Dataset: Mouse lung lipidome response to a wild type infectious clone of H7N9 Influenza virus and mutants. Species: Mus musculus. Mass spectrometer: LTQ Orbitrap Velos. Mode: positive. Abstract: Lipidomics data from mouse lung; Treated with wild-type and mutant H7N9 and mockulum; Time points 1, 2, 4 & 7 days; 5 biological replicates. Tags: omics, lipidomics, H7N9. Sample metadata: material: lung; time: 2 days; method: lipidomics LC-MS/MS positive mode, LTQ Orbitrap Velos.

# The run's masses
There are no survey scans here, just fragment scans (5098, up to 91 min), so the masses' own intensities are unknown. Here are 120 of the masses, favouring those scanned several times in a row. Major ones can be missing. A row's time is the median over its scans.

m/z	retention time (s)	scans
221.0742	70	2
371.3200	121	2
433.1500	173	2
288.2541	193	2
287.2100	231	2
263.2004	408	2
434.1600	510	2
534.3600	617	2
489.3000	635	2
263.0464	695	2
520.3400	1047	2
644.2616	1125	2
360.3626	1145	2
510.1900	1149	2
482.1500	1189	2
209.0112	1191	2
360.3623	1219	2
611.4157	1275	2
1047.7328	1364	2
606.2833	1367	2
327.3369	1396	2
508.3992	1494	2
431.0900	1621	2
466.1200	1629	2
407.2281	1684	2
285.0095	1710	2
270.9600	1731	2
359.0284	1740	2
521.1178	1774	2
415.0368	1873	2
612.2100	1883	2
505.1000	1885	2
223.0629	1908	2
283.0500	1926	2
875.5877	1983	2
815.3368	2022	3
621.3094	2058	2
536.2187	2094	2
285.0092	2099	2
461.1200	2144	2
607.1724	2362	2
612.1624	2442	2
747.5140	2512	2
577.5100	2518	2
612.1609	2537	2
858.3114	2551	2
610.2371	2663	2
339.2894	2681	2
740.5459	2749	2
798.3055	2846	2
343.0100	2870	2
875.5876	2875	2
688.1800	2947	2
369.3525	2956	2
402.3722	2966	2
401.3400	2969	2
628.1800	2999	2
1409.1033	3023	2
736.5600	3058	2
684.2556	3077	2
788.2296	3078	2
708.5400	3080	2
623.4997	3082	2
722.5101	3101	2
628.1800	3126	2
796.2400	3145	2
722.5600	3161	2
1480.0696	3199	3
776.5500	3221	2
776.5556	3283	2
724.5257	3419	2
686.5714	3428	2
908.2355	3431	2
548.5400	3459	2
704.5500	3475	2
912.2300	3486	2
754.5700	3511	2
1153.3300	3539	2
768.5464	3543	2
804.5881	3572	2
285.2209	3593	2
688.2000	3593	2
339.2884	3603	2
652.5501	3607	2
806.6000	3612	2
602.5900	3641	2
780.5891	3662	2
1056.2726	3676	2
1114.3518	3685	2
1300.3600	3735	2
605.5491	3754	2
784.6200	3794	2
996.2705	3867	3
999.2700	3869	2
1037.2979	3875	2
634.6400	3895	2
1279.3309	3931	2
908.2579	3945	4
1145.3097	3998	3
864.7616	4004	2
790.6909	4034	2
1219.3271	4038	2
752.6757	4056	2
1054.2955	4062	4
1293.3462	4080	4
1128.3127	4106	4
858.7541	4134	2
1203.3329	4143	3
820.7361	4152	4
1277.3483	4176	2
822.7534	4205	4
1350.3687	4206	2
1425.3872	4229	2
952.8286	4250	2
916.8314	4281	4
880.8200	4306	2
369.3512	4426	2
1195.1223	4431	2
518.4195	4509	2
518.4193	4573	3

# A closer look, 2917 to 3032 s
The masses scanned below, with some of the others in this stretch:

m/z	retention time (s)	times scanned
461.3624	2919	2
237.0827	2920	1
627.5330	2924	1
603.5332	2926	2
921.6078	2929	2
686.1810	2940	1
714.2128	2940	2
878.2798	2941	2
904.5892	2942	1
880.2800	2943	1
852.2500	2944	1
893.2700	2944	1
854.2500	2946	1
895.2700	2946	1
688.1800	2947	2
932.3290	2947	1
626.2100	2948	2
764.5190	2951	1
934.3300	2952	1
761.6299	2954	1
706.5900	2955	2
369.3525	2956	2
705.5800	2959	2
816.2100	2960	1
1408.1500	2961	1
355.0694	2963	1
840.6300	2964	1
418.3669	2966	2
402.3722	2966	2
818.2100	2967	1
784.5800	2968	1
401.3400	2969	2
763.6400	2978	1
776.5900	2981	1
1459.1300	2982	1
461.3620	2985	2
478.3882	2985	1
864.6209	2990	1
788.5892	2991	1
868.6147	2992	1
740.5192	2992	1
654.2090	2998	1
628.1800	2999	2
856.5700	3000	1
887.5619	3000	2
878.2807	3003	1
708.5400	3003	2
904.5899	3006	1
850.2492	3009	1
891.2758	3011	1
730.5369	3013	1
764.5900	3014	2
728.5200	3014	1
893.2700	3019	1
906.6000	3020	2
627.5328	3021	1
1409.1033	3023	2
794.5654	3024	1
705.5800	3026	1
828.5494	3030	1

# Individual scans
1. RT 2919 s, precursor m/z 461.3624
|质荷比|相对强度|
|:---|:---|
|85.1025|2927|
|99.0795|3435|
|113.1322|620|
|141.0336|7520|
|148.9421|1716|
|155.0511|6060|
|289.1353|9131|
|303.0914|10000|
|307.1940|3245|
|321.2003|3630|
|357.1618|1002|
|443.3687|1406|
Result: Best ion formula, uncertain: C29H49O4+. A better scan would help confirm this. Much of the strong signal is not assigned to this ion.

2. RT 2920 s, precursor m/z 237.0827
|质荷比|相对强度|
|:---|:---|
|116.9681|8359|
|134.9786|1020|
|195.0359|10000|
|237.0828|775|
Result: Likely inorganic or metal-containing ion. Confidence 0.93.

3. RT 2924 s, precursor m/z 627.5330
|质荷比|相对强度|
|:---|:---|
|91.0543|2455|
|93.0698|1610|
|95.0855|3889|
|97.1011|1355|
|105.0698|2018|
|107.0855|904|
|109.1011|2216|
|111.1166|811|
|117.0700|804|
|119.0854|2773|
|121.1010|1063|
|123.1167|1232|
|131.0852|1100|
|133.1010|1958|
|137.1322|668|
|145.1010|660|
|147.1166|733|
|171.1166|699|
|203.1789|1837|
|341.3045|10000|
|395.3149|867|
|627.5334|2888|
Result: Best ion formula, uncertain: C41H71O4+.
Annotated peaks:
  627.5334 C41H71O4+ (precursor)
  395.3149 C24H43O4+
  341.3045 C21H41O3+
  203.1789 C15H23+
  171.1166 C13H15+
  147.1166 C11H15+
  145.1010 C11H13+
  137.1322 C10H17+
  133.1010 C10H13+
  131.0852 C10H11+
  123.1167 C9H15+
  121.1010 C9H13+
  119.0854 C9H11+
  117.0700 C9H9+
  111.1166 C8H15+
  109.1011 C8H13+
  107.0855 C8H11+
  105.0698 C8H9+
  97.1011 C7H13+
  95.0855 C7H11+
  93.0698 C7H9+
  91.0543 C7H7+

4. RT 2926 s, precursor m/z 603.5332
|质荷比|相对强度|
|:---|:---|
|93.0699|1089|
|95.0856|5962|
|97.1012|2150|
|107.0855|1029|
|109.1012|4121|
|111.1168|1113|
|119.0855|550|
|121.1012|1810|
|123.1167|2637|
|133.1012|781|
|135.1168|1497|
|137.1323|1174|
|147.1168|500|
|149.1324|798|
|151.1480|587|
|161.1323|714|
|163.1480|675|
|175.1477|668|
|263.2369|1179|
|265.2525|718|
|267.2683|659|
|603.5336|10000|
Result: Likely formula C39H72O5 ([M+H-H2O]+, ion C39H71O4+). Confidence 0.92. Class: Glycerolipids.
Annotated peaks:
  603.5336 C39H71O4+ (precursor)
  267.2683 C18H35O+
  265.2525 C18H33O+
  263.2369 C18H31O+
  175.1477 C13H19+
  163.1480 C12H19+
  161.1323 C12H17+
  151.1480 C11H19+
  149.1324 C11H17+
  147.1168 C11H15+
  137.1323 C10H17+
  135.1168 C10H15+
  133.1012 C10H13+
  123.1167 C9H15+
  121.1012 C9H13+
  119.0855 C9H11+
  111.1168 C8H15+
  109.1012 C8H13+
  107.0855 C8H11+
  97.1012 C7H13+
  95.0856 C7H11+
  93.0699 C7H9+

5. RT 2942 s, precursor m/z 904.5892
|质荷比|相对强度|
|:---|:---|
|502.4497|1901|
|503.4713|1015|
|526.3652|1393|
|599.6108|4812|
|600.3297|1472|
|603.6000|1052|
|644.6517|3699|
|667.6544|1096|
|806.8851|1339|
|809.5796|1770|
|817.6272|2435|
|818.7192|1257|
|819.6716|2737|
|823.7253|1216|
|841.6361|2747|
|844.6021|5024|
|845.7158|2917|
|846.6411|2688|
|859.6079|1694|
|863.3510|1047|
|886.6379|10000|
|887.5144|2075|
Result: Best ion formula, uncertain: C47H87NO13P+.

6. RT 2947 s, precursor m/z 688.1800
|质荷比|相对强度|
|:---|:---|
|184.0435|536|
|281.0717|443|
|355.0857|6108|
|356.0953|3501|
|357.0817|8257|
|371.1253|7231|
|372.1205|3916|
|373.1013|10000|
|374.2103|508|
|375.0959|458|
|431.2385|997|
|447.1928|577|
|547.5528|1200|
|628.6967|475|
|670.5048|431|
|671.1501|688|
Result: Likely siloxane background ion. A better scan would help confirm this. Confidence 0.93.

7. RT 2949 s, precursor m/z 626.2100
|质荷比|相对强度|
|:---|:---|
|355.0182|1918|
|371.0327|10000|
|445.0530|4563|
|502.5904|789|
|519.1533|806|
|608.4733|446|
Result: Likely siloxane background ion. A better scan would help confirm this. Confidence 0.93.

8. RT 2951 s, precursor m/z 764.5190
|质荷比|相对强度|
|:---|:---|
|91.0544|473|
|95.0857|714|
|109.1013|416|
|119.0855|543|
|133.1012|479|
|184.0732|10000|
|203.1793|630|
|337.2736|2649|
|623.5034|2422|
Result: Composition C43H75NO8P+; not identified further. Confidence 1.00. Class: Glycerophospholipids.
Annotated peaks:
  623.5034 C41H67O4+
  337.2736 C21H37O3+
  203.1793 C15H23+
  184.0732 C5H15NO4P+
  133.1012 C10H13+
  119.0855 C9H11+
  109.1013 C8H13+
  95.0857 C7H11+
  91.0544 C7H7+

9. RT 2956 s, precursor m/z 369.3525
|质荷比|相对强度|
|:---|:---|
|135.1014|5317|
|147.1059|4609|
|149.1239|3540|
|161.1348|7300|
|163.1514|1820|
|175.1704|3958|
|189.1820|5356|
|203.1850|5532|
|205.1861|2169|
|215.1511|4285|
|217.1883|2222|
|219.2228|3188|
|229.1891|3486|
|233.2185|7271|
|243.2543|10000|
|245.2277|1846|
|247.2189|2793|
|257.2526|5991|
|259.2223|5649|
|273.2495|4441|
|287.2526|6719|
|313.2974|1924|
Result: Composition C27H45+; not identified further. A better scan would help confirm this. Much of the strong signal is not assigned to this ion.

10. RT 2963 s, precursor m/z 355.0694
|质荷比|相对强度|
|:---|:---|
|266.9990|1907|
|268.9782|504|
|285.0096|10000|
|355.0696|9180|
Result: Likely siloxane background ion. Confidence 0.95.

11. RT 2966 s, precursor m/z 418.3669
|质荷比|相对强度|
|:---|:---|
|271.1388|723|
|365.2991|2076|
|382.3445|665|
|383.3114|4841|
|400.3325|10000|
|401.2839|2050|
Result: Composition C27H48NO2+; not identified further. Confidence 0.98. Class: Steroids and steroid derivatives. A better scan would help confirm this.
Annotated peaks:
  400.3325 C27H44O2+•

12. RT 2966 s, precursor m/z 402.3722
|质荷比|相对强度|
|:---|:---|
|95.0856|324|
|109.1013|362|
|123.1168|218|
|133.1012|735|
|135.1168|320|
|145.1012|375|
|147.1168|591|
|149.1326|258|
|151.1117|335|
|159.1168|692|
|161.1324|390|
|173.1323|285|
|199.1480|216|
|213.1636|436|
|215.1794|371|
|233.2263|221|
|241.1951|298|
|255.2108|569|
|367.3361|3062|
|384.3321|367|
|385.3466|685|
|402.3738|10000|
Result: Composition C27H48NO+; not identified further. Confidence 1.00. Class: Steroids and steroid derivatives.
Annotated peaks:
  402.3738 C27H48NO+ (precursor)
  385.3466 C27H45O+
  367.3361 C27H43+
  233.2263 C17H29+
  215.1794 C16H23+
  213.1636 C16H21+
  199.1480 C15H19+
  173.1323 C13H17+
  161.1324 C12H17+
  159.1168 C12H15+
  151.1117 C10H15O+
  149.1326 C11H17+
  147.1168 C11H15+
  145.1012 C11H13+
  135.1168 C10H15+
  133.1012 C10H13+
  123.1168 C9H15+
  109.1013 C8H13+
  95.0856 C7H11+

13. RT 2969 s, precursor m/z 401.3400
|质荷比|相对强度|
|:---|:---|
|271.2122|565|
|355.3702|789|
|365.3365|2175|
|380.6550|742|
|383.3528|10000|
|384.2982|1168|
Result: Composition C27H45O2+; not identified further. A better scan would help confirm this. Much of the strong signal is not assigned to this ion.

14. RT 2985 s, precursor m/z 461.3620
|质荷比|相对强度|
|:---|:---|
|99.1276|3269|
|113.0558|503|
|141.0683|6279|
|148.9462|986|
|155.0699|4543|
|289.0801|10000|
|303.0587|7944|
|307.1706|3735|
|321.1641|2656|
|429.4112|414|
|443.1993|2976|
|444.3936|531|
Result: Composition C29H49O4+; not identified further. A better scan would help confirm this. Much of the strong signal is not assigned to this ion.

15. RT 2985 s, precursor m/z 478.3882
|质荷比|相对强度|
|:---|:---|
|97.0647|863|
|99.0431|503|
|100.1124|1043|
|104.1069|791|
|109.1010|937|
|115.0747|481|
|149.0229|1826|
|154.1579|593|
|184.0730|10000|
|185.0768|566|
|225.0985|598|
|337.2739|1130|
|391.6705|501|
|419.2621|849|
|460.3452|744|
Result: By mass alone: 109.1010 C8H13+, 104.1069 C5H14NO+, 100.1124 C6H14N+.

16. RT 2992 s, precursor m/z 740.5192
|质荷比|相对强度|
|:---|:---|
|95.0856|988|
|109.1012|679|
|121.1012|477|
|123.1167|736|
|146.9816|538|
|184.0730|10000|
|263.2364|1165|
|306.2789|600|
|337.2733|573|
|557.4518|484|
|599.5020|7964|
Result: Composition C41H75NO8P+; not identified further. Confidence 1.00. Class: Glycerophospholipids.
Annotated peaks:
  599.5020 C39H67O4+
  337.2733 C21H37O3+
  306.2789 C20H36NO+
  263.2364 C18H31O+
  184.0730 C5H15NO4P+
  123.1167 C9H15+
  121.1012 C9H13+
  109.1012 C8H13+
  95.0856 C7H11+

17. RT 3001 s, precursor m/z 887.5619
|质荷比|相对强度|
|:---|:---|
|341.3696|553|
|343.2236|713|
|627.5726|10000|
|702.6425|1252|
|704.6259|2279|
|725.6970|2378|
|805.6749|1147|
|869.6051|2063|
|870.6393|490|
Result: Probably PI 38:4, C47H83O13P, as [M+H]+. A better scan would help confirm this. Confidence 0.71.
Annotated peaks:
  627.5726 C42H75O3+
  343.2236 C15H36O6P+

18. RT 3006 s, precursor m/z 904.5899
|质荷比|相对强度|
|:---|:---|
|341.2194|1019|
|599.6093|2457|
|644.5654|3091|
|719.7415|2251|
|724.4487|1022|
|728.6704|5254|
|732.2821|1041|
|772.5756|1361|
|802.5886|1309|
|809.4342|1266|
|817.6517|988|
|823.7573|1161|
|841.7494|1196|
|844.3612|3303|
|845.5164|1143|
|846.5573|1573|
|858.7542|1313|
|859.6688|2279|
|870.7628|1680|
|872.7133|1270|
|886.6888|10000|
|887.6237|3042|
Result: Best ion formula, uncertain: C47H87NO13P+. Much of the strong signal is not assigned to this ion.

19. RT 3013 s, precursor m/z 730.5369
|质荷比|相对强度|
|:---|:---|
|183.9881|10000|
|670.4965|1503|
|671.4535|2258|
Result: Best ion formula, uncertain: C40H77NO8P+.

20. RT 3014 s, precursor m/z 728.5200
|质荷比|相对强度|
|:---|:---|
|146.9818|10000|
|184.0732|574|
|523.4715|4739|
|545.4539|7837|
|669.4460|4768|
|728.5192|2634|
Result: Composition C38H76NNaO8P+; not identified further. Confidence 0.96. Class: Glycerophospholipids.
Annotated peaks:
  728.5192 C38H76NNaO8P+ (precursor)
  669.4460 C35H67NaO8P+
  146.9818 C2H5NaO4P+

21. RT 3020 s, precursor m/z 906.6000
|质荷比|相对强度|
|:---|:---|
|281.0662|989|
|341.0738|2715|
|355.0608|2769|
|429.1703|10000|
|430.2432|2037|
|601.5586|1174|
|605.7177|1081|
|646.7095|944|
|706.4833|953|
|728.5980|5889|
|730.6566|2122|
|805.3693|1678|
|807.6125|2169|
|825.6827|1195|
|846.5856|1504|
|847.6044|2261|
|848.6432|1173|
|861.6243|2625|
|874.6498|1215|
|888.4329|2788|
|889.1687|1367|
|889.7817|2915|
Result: Best ion formula, uncertain: C47H87NO13P+. What was isolated is the M+2 isotope of that ion.

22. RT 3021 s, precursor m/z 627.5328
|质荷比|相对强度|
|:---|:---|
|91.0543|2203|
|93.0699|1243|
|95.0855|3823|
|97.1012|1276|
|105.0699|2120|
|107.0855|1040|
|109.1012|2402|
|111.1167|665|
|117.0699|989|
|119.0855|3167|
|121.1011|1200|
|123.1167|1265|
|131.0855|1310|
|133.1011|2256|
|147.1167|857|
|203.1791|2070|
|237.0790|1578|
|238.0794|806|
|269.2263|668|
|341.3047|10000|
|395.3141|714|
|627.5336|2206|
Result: Best ion formula, uncertain: C41H71O4+.
Annotated peaks:
  627.5336 C41H71O4+ (precursor)
  395.3141 C24H43O4+
  341.3047 C21H41O3+
  269.2263 C20H29+
  203.1791 C15H23+
  147.1167 C11H15+
  133.1011 C10H13+
  131.0855 C10H11+
  123.1167 C9H15+
  121.1011 C9H13+
  119.0855 C9H11+
  117.0699 C9H9+
  111.1167 C8H15+
  109.1012 C8H13+
  107.0855 C8H11+
  105.0699 C8H9+
  97.1012 C7H13+
  95.0855 C7H11+
  93.0699 C7H9+
  91.0543 C7H7+

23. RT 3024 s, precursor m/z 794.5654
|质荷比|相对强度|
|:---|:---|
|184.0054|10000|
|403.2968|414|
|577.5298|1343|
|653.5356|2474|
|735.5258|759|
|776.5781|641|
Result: Best ion formula, uncertain: C45H81NO8P+. A better scan would help confirm this. Much of the strong signal is not assigned to this ion.

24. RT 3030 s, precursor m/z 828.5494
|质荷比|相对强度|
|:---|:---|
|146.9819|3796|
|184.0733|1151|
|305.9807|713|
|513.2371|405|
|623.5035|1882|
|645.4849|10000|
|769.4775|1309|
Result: Likely formula C46H80NO8P ([M+Na]+, ion C46H80NNaO8P+). Confidence 0.98.
Annotated peaks:
  769.4775 C43H71NaO8P+
  513.2371 C27H39NaO6P+
  146.9819 C2H5NaO4P+

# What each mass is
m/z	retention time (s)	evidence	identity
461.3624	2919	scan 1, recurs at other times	tentatively C29H49O4+ (the spectrum may be mixed) (perhaps background, or a peak's tail)
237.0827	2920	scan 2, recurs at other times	probably an inorganic or metal-containing ion (perhaps background, or a peak's tail)
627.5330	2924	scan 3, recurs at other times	tentatively C41H71O4+ (perhaps background, or a peak's tail)
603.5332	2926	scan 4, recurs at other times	probably C39H72O5 [M+H-H2O]+ (perhaps background, or a peak's tail)
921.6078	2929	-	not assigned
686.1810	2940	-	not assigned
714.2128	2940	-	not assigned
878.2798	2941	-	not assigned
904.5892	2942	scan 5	tentatively C47H87NO13P+
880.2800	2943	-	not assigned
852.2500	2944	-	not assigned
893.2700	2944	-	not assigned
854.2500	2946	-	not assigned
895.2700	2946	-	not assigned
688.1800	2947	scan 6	probably a siloxane background ion
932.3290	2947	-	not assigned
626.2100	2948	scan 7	probably a siloxane background ion
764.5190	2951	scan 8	C43H75NO8P+
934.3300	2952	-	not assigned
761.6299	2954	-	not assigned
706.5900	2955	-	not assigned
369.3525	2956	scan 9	probably C27H45+ (the spectrum may be mixed)
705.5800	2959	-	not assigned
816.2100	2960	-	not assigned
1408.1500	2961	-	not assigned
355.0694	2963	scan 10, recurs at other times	probably a siloxane background ion (perhaps background, or a peak's tail)
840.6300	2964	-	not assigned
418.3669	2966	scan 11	probably C27H48NO2+
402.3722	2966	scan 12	C27H48NO+
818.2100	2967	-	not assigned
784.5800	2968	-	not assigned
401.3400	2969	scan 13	probably C27H45O2+ (the spectrum may be mixed)
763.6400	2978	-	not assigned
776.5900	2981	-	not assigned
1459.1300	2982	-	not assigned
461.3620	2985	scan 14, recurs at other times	probably C29H49O4+ (the spectrum may be mixed) (perhaps background, or a peak's tail)
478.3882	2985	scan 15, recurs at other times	not assigned (perhaps background, or a peak's tail)
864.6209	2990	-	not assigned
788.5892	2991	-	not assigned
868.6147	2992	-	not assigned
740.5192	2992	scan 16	C41H75NO8P+
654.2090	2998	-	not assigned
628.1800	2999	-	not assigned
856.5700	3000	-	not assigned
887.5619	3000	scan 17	likely PI 38:4, C47H83O13P [M+H]+
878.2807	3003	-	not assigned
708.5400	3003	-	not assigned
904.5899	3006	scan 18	tentatively C47H87NO13P+ (the spectrum may be mixed)
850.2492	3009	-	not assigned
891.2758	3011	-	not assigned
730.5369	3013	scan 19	tentatively C40H77NO8P+
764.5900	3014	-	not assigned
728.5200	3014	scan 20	C38H76NNaO8P+
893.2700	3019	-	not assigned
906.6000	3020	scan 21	perhaps an isotope peak of C47H87NO13P+
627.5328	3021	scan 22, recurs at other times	tentatively C41H71O4+ (perhaps background, or a peak's tail)
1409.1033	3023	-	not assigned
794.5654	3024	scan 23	tentatively C45H81NO8P+ (the spectrum may be mixed)
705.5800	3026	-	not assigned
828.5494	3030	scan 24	probably C46H80NO8P [M+Na]+